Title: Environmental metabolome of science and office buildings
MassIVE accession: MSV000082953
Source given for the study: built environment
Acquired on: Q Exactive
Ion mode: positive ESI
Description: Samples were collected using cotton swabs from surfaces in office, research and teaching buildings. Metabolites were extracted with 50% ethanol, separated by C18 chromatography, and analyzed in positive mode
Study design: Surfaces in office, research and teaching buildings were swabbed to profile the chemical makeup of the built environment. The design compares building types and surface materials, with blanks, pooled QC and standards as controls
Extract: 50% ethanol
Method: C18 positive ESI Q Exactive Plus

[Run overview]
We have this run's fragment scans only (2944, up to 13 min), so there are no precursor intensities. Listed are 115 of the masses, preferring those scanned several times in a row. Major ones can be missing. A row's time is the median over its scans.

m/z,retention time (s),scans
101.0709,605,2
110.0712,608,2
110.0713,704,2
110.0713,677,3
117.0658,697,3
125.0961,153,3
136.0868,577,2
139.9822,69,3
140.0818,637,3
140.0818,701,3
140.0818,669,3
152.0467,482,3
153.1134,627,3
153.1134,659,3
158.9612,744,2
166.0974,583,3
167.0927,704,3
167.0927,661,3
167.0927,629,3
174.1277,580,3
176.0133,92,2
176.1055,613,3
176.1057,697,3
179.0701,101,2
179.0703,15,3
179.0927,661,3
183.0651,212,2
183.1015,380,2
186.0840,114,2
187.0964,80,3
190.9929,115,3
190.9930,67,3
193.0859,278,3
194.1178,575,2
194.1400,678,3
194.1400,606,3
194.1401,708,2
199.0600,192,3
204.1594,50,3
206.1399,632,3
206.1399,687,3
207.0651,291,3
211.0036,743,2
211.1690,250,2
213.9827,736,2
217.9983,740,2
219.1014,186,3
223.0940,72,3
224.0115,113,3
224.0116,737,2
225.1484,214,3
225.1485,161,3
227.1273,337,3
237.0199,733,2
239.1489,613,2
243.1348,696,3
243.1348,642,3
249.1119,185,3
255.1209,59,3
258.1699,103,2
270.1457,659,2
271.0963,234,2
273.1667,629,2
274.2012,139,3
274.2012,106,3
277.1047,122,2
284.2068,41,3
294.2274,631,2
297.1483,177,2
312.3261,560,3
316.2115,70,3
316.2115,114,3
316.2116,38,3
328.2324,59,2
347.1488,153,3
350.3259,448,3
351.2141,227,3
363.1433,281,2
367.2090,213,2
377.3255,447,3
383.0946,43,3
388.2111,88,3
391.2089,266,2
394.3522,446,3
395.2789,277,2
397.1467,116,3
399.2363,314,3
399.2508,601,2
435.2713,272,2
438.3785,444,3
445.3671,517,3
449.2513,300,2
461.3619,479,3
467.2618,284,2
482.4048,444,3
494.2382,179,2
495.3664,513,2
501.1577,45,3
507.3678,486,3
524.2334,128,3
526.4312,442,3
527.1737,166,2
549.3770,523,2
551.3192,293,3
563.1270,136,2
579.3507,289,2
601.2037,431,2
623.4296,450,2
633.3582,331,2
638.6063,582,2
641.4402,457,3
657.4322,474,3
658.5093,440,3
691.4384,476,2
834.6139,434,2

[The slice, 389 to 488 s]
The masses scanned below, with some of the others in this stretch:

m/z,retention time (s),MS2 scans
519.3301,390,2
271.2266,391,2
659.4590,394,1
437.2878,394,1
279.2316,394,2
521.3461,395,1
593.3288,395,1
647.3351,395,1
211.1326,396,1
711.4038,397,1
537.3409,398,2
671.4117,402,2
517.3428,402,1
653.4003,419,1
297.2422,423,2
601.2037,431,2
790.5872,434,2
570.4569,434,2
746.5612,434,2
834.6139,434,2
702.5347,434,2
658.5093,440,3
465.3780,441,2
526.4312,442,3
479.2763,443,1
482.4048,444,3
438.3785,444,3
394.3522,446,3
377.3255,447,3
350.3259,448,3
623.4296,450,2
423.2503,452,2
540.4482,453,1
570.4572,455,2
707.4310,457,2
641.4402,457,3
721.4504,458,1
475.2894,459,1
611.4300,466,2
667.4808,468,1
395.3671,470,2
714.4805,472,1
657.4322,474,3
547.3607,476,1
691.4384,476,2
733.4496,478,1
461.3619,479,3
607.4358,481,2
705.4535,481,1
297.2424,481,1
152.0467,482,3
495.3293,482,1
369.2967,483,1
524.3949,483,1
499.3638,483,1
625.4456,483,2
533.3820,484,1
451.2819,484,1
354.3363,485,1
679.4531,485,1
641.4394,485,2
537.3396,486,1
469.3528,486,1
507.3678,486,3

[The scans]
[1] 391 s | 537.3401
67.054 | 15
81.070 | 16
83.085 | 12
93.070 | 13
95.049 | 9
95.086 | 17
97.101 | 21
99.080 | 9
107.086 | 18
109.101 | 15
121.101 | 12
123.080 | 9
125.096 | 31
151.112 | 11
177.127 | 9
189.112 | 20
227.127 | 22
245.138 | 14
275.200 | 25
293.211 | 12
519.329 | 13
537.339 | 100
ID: Ion formula probably C30H49O8+. A better scan would help confirm this. Estimated probability 0.69.
Annotated peaks: 537.339 = precursor | 293.211 = C18H29O3+ | 275.200 = C18H27O2+ | 245.138 = C12H21O5+ | 227.127 = C12H19O4+ | 189.112 = C9H17O4+ | 177.127 = C12H17O+ | 151.112 = C10H15O+ | 123.080 = C8H11O+ | 109.101 = C8H13+ | 107.086 = C8H11+ | 99.080 = C6H11O+ | 97.101 = C7H13+ | 95.086 = C7H11+ | 95.049 = C6H7O+ | 93.070 = C7H9+ | 83.085 = C6H11+ | 81.070 = C6H9+ | 67.054 = C5H7+

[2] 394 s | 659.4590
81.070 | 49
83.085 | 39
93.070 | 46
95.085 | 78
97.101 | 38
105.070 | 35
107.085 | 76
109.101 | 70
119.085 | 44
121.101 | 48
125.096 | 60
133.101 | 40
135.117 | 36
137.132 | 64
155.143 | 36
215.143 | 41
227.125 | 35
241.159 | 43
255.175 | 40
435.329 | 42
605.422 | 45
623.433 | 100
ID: Small ions: 155.143 C10H19O+, 137.132 C10H17+, 135.117 C10H15+, 133.101 C10H13+, 119.085 C9H11+, 109.101 C8H13+, 107.085 C8H11+, 105.070 C8H9+, 97.101 C7H13+, 95.085 C7H11+, 93.070 C7H9+, 83.085 C6H11+, 81.070 C6H9+.

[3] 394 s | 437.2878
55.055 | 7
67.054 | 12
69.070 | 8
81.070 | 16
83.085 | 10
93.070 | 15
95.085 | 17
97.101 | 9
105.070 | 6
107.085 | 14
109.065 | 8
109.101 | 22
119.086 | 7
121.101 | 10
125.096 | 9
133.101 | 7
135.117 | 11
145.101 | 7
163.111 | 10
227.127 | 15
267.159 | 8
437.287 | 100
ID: Small ions: 163.111 C11H15O+, 145.101 C11H13+, 135.117 C10H15+, 133.101 C10H13+, 119.086 C9H11+, 109.101 C8H13+, 109.065 C7H9O+, 107.085 C8H11+, 105.070 C8H9+, 97.101 C7H13+, 95.085 C7H11+, 93.070 C7H9+, 83.085 C6H11+, 81.070 C6H9+, 69.070 C5H9+, 67.054 C5H7+, 55.055 C4H7+.

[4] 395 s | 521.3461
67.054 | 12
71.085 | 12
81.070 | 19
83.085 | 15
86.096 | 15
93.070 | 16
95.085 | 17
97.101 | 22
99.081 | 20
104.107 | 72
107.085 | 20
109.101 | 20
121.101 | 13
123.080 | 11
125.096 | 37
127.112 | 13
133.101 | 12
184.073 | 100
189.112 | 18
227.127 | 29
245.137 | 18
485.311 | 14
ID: Small ions: 133.101 C10H13+, 127.112 C8H15O+, 123.080 C8H11O+, 109.101 C8H13+, 107.085 C8H11+, 104.107 C5H14NO+, 99.081 C6H11O+, 97.101 C7H13+, 95.085 C7H11+, 93.070 C7H9+, 86.096 C5H12N+, 83.085 C6H11+, 81.070 C6H9+, 71.085 C5H11+, 67.054 C5H7+. Possible markers: 104.107 (choline).

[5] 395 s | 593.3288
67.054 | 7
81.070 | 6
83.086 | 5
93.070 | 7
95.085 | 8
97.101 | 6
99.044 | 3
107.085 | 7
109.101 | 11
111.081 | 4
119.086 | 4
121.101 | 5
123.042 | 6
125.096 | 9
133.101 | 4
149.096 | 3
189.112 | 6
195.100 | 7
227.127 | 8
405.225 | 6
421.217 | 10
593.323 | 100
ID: Small ions: 149.096 C10H13O+, 133.101 C10H13+, 119.086 C9H11+, 111.081 C7H11O+, 109.101 C8H13+, 107.085 C8H11+, 99.044 C5H7O2+, 97.101 C7H13+, 95.085 C7H11+, 93.070 C7H9+, 83.086 C6H11+, 81.070 C6H9+, 67.054 C5H7+.

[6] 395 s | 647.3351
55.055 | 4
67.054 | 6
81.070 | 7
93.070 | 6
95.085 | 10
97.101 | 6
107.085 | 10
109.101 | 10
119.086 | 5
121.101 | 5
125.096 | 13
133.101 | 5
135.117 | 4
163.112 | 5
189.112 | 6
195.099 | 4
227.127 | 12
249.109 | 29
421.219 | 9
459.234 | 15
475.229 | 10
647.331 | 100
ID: Small ions: 163.112 C11H15O+, 135.117 C10H15+, 133.101 C10H13+, 119.086 C9H11+, 109.101 C8H13+, 107.085 C8H11+, 97.101 C7H13+, 95.085 C7H11+, 93.070 C7H9+, 81.070 C6H9+, 67.054 C5H7+, 55.055 C4H7+.

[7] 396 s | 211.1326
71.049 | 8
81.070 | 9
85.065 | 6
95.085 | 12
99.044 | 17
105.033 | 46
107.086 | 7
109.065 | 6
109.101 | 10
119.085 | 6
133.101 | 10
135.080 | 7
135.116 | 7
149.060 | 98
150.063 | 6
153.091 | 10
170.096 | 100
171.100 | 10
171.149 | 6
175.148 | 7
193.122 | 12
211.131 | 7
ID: C12H19O3+; most likely C12H18O3 as [M+H]+. No structure assigned. Estimated probability 0.91.
Annotated peaks: 211.131 = precursor | 193.122 = C12H17O2+ loss of H2O | 153.091 = C9H13O2+ loss of C3H6O | 149.060 = C9H9O2+ | 135.116 = C10H15+ loss of C2H4O3 | 135.080 = C9H11O+ loss of C3H8O2 | 133.101 = C10H13+ loss of C2H6O3 | 119.085 = C9H11+ loss of C3H8O3 | 109.101 = C8H13+ | 109.065 = C7H9O+ | 107.086 = C8H11+ | 105.033 = C7H5O+ | 99.044 = C5H7O2+ | 95.085 = C7H11+ | 85.065 = C5H9O+ | 81.070 = C6H9+ | 71.049 = C4H7O+

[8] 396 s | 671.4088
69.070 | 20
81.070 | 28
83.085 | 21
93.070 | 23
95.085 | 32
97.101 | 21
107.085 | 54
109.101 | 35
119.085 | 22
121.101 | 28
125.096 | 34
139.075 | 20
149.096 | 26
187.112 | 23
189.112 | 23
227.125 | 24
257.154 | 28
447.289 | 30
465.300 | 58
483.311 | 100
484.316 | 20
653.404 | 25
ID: Ranked ion formulas (unconfirmed): C38H59N2O6S+ 0.25. Small ions: 149.096 C10H13O+, 139.075 C8H11O2+, 119.085 C9H11+, 109.101 C8H13+, 107.085 C8H11+, 97.101 C7H13+, 95.085 C7H11+, 93.070 C7H9+, 83.085 C6H11+, 81.070 C6H9+, 69.070 C5H9+.

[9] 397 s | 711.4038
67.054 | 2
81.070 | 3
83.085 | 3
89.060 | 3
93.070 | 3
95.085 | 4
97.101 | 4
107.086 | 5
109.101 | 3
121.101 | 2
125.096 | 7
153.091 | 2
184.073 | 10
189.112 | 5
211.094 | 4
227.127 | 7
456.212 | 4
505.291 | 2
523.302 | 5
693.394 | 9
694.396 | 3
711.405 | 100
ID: Neutral losses: H2O to 693.394. Small ions: 153.091 C9H13O2+, 109.101 C8H13+, 107.086 C8H11+, 97.101 C7H13+, 95.085 C7H11+, 93.070 C7H9+, 89.060 C4H9O2+, 83.085 C6H11+, 81.070 C6H9+, 67.054 C5H7+. Possible markers: 89.060 (polyethylene glycol unit).

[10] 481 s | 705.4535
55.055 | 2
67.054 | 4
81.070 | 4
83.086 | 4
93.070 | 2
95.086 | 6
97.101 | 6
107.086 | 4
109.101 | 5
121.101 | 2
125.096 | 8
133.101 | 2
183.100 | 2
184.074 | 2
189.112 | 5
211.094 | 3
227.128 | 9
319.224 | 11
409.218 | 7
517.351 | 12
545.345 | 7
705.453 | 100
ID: Ion formula probably C38H66NaO10+. Estimated probability 0.59.
Annotated peaks: 705.453 = precursor | 545.345 = C30H50NaO7+ | 409.218 = C20H34NaO7+ | 319.224 = C18H32NaO3+ | 227.128 = C12H19O4+ | 211.094 = C9H16NaO4+ | 189.112 = C9H17O4+ | 183.100 = C8H16NaO3+ | 133.101 = C10H13+ | 109.101 = C8H13+ | 107.086 = C8H11+ | 97.101 = C7H13+ | 95.086 = C7H11+ | 93.070 = C7H9+ | 83.086 = C6H11+ | 81.070 = C6H9+ | 67.054 = C5H7+ | 55.055 = C4H7+

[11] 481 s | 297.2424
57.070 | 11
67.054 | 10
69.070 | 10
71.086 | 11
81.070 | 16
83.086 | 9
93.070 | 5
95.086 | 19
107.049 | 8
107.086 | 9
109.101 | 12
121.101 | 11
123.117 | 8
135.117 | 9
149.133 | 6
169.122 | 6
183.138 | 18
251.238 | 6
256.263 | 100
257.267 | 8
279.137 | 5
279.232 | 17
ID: The ion is C18H33O3+. Estimated probability 1.00.
Annotated peaks: 279.232 = C18H31O2+ loss of H2O | 251.238 = C17H31O+ loss of CH2O2 | 183.138 = C11H19O2+ | 169.122 = C10H17O2+ | 149.133 = C11H17+ | 135.117 = C10H15+ | 123.117 = C9H15+ | 109.101 = C8H13+ | 107.086 = C8H11+ | 107.049 = C7H7O+ | 95.086 = C7H11+ | 93.070 = C7H9+ | 83.086 = C6H11+ | 81.070 = C6H9+ | 71.086 = C5H11+ | 69.070 = C5H9+ | 67.054 = C5H7+ | 57.070 = C4H9+

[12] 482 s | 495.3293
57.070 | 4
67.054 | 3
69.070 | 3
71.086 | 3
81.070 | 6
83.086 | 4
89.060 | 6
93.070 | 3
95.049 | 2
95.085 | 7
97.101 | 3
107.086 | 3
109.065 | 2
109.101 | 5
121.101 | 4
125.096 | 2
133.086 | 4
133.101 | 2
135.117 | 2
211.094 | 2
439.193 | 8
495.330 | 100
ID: C26H48NaO7+; most likely C26H48O7 as [M+Na]+. No structure assigned. A better scan would help confirm this. Estimated probability 0.85.
Annotated peaks: 495.330 = precursor | 211.094 = C9H16NaO4+ | 135.117 = C10H15+ | 133.101 = C10H13+ | 109.101 = C8H13+ | 109.065 = C7H9O+ | 107.086 = C8H11+ | 97.101 = C7H13+ | 95.085 = C7H11+ | 95.049 = C6H7O+ | 93.070 = C7H9+ | 83.086 = C6H11+ | 81.070 = C6H9+ | 71.086 = C5H11+ | 69.070 = C5H9+ | 67.054 = C5H7+ | 57.070 = C4H9+

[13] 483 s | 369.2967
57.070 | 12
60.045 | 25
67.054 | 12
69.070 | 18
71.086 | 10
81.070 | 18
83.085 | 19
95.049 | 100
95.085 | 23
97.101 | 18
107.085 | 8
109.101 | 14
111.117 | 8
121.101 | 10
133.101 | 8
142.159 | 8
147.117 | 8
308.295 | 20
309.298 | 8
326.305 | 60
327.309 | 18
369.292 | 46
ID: C20H42NaO4+; most likely C20H42O4 as [M+Na]+. No structure assigned. This ion alone may not settle the call. Estimated probability 0.78.
Annotated peaks: 147.117 = C11H15+ | 133.101 = C10H13+ | 111.117 = C8H15+ | 109.101 = C8H13+ | 107.085 = C8H11+ | 97.101 = C7H13+ | 95.085 = C7H11+ | 95.049 = C6H7O+ | 83.085 = C6H11+ | 81.070 = C6H9+ | 71.086 = C5H11+ | 69.070 = C5H9+ | 67.054 = C5H7+ | 57.070 = C4H9+

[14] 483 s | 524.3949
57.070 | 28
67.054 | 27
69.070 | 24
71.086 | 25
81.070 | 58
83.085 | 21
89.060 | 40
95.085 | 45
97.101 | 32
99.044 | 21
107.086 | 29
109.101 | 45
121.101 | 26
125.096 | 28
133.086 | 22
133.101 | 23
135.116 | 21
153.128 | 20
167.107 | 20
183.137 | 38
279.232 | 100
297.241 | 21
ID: C30H54NO6+; most likely C30H50O6 as [M+NH4]+. No structure assigned. This ion alone may not settle the call. Estimated probability 0.74.
Annotated peaks: 279.232 = C18H31O2+ | 183.137 = C11H19O2+ | 167.107 = C10H15O2+ | 153.128 = C10H17O+ | 135.116 = C10H15+ | 133.101 = C10H13+ | 109.101 = C8H13+ | 107.086 = C8H11+ | 99.044 = C5H7O2+ | 97.101 = C7H13+ | 95.085 = C7H11+ | 83.085 = C6H11+ | 81.070 = C6H9+ | 71.086 = C5H11+ | 69.070 = C5H9+ | 67.054 = C5H7+ | 57.070 = C4H9+

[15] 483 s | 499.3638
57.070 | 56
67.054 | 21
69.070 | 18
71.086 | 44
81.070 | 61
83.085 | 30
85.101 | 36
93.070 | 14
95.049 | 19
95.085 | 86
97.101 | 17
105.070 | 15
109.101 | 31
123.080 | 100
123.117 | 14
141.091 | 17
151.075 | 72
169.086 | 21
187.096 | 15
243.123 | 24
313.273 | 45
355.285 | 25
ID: Ranked ion formulas (unconfirmed): C28H51O7+ 0.48; C29H47N4O3+ 0.14. Small ions: 169.086 C9H13O3+, 151.075 C9H11O2+, 141.091 C8H13O2+, 123.117 C9H15+, 123.080 C8H11O+, 109.101 C8H13+, 105.070 C8H9+, 97.101 C7H13+, 95.085 C7H11+, 95.049 C6H7O+, 93.070 C7H9+, 85.101 C6H13+, 83.085 C6H11+, 81.070 C6H9+, 71.086 C5H11+, 69.070 C5H9+, 67.054 C5H7+, 57.070 C4H9+.

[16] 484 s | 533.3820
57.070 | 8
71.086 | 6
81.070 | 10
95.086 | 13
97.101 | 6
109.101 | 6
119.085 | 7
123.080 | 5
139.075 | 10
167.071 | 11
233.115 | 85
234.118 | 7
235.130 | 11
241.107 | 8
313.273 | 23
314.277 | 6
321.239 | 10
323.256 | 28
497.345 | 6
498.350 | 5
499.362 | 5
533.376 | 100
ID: Small ions: 139.075 C8H11O2+, 123.080 C8H11O+, 119.085 C9H11+, 109.101 C8H13+, 97.101 C7H13+, 95.086 C7H11+, 81.070 C6H9+, 71.086 C5H11+, 57.070 C4H9+.

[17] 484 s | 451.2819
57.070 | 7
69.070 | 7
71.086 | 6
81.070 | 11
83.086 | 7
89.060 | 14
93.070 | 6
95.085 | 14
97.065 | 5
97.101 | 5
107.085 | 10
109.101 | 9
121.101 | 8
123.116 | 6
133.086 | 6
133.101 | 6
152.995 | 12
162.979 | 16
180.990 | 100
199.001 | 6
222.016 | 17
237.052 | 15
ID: Ranked ion formulas (unconfirmed): C22H44O7P+ 0.44. Small ions: 133.101 C10H13+, 133.086 C6H13O3+, 123.116 C9H15+, 109.101 C8H13+, 107.085 C8H11+, 97.065 C6H9O+, 95.085 C7H11+, 93.070 C7H9+, 89.060 C4H9O2+, 83.086 C6H11+, 81.070 C6H9+, 71.086 C5H11+, 69.070 C5H9+, 57.070 C4H9+.

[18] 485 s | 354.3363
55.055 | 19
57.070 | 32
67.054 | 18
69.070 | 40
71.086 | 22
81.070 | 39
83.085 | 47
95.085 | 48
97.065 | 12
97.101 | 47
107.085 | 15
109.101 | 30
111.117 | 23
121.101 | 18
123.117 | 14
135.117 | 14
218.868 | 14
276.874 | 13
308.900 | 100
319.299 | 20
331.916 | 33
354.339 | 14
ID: The ion is C22H44NO2+. Estimated probability 1.00.
Annotated peaks: 354.339 = precursor | 319.299 = C22H39O+ loss of H2O + NH3 | 135.117 = C10H15+ | 123.117 = C9H15+ | 111.117 = C8H15+ | 109.101 = C8H13+ | 107.085 = C8H11+ | 97.101 = C7H13+ | 97.065 = C6H9O+ | 95.085 = C7H11+ | 83.085 = C6H11+ | 81.070 = C6H9+ | 71.086 = C5H11+ | 69.070 = C5H9+ | 67.054 = C5H7+ | 57.070 = C4H9+ | 55.055 = C4H7+

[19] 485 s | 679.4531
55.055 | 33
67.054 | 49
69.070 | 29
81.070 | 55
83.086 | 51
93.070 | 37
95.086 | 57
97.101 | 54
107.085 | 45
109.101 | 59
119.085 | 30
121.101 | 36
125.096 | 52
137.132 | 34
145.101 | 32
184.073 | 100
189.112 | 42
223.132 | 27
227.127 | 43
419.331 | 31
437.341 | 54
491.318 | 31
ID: Small ions: 145.101 C11H13+, 137.132 C10H17+, 119.085 C9H11+, 109.101 C8H13+, 107.085 C8H11+, 97.101 C7H13+, 95.086 C7H11+, 93.070 C7H9+, 83.086 C6H11+, 81.070 C6H9+, 69.070 C5H9+, 67.054 C5H7+, 55.055 C4H7+.

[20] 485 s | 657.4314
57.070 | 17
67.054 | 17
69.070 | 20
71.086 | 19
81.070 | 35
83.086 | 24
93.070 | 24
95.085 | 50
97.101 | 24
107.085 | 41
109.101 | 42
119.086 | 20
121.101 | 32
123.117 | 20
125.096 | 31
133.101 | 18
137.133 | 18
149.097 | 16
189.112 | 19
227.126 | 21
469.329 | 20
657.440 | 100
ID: Ranked ion formulas (unconfirmed): C34H61N2O10+ 0.50; C37H62NaO8+ 0.14. Small ions: 137.133 C10H17+, 133.101 C10H13+, 123.117 C9H15+, 119.086 C9H11+, 109.101 C8H13+, 107.085 C8H11+, 97.101 C7H13+, 95.085 C7H11+, 93.070 C7H9+, 83.086 C6H11+, 81.070 C6H9+, 71.086 C5H11+, 69.070 C5H9+, 67.054 C5H7+, 57.070 C4H9+.

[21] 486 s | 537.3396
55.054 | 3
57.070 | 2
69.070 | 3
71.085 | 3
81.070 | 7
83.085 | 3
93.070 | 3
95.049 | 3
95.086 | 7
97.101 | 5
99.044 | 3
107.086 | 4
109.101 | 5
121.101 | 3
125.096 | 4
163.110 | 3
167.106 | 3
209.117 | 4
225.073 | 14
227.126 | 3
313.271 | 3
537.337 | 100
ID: Small ions: 109.101 C8H13+, 107.086 C8H11+, 99.044 C5H7O2+, 97.101 C7H13+, 95.086 C7H11+, 95.049 C6H7O+, 93.070 C7H9+, 83.085 C6H11+, 81.070 C6H9+, 71.085 C5H11+, 69.070 C5H9+, 57.070 C4H9+, 55.054 C4H7+.

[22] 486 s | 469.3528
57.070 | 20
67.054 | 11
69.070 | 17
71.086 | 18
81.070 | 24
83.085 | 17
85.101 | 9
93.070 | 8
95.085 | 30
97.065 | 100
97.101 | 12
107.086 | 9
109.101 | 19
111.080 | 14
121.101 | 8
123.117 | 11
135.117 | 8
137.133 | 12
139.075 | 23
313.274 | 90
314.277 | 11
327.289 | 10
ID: Ion formula probably C27H49O6+. A better scan would help confirm this. Estimated probability 0.59.
Annotated peaks: 327.289 = C20H39O3+ | 313.274 = C19H37O3+ | 139.075 = C8H11O2+ | 137.133 = C10H17+ | 135.117 = C10H15+ | 123.117 = C9H15+ | 111.080 = C7H11O+ | 109.101 = C8H13+ | 107.086 = C8H11+ | 97.101 = C7H13+ | 97.065 = C6H9O+ | 95.085 = C7H11+ | 93.070 = C7H9+ | 85.101 = C6H13+ | 83.085 = C6H11+ | 81.070 = C6H9+ | 71.086 = C5H11+ | 69.070 = C5H9+ | 67.054 = C5H7+ | 57.070 = C4H9+

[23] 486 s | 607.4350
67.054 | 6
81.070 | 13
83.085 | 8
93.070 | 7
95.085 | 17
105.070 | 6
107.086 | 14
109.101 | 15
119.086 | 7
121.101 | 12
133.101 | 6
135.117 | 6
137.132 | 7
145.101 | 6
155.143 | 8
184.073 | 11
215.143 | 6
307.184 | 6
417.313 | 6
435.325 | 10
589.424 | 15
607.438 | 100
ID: Ranked ion formulas (unconfirmed): C39H59O5+ 0.88; C31H63N2O7S+ 0.12. If C39H59O5+: assigned ions: 589.424 C39H57O4+, 435.325 C30H43O2+, 215.143 C15H19O+, 155.143 C10H19O+, 145.101 C11H13+, 137.132 C10H17+, 135.117 C10H15+, 133.101 C10H13+, 119.086 C9H11+, 109.101 C8H13+, 107.086 C8H11+, 105.070 C8H9+, 95.085 C7H11+, 93.070 C7H9+, 83.085 C6H11+, 81.070 C6H9+, 67.054 C5H7+. Neutral losses: H2O to 589.424.

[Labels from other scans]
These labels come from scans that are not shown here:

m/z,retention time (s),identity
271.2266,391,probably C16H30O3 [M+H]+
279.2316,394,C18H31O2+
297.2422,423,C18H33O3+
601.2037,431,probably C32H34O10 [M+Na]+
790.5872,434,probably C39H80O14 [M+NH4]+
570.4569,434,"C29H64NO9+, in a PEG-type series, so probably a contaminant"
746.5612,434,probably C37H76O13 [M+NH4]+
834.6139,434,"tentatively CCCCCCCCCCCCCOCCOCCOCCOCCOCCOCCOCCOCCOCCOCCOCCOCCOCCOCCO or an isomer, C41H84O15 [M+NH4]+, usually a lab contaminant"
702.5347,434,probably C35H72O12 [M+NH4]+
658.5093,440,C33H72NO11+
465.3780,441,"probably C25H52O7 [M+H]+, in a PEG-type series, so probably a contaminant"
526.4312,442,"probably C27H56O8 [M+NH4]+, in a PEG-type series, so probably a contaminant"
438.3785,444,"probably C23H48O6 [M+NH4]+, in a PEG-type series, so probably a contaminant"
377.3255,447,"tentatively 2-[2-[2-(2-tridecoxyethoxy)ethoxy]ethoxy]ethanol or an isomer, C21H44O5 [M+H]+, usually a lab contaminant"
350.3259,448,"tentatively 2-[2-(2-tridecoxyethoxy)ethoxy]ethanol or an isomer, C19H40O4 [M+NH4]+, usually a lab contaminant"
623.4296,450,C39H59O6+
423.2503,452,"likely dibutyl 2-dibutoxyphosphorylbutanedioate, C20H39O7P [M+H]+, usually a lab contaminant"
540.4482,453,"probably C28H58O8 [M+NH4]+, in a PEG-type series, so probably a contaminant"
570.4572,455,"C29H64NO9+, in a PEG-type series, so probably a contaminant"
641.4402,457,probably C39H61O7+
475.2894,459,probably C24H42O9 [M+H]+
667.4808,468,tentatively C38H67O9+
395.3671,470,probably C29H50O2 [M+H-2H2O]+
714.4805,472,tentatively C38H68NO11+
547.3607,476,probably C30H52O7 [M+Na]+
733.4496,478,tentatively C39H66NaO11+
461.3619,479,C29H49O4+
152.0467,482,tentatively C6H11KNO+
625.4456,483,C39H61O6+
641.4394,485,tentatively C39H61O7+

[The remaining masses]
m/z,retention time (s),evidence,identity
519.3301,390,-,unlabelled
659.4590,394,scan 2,unlabelled
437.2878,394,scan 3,unlabelled
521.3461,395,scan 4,unlabelled
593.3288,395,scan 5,unlabelled
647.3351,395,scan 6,unlabelled
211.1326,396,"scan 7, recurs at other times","probably C12H18O3 [M+H]+ (perhaps background, or a peak's tail)"
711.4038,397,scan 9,unlabelled
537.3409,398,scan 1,tentatively C30H49O8+
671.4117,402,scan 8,unlabelled
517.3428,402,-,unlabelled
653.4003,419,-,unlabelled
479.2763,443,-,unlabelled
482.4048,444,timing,"probably [M+NH4]+ of the molecule that gives 465.3780 (C25H52O7), in a PEG-type series, so probably a contaminant"
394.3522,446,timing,"probably [M+NH4]+ of the molecule that gives 377.3255 (C21H44O5), usually a lab contaminant"
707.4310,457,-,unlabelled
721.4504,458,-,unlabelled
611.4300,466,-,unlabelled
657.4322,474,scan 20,unlabelled
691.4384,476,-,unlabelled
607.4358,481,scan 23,unlabelled
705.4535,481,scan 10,tentatively C38H66NaO10+
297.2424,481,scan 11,C18H33O3+
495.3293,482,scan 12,probably C26H48O7 [M+Na]+
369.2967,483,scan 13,probably C20H42O4 [M+Na]+
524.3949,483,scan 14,probably C30H50O6 [M+NH4]+
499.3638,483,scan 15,unlabelled
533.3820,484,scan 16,unlabelled
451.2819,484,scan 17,unlabelled
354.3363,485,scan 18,C22H44NO2+
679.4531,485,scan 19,unlabelled
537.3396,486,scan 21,unlabelled
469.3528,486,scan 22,tentatively C27H49O6+
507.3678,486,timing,probably [M+H]+ of the molecule that gives 524.3949 (C30H50O6)

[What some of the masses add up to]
- At 441 s, 2 masses probably come from one molecule, C25H52O7, in a PEG-type series, so probably a contaminant: 465.3780 [M+H]+ and 482.4048 [M+NH4]+.
- At 447 s, 2 masses probably come from one molecule, tentatively 2-[2-[2-(2-tridecoxyethoxy)ethoxy]ethoxy]ethanol or an isomer (C21H44O5), usually a lab contaminant: 377.3255 [M+H]+ and 394.3522 [M+NH4]+.
- At 483 s, 2 masses probably come from one molecule, C30H50O6: 524.3949 [M+NH4]+ and 507.3678 [M+H]+.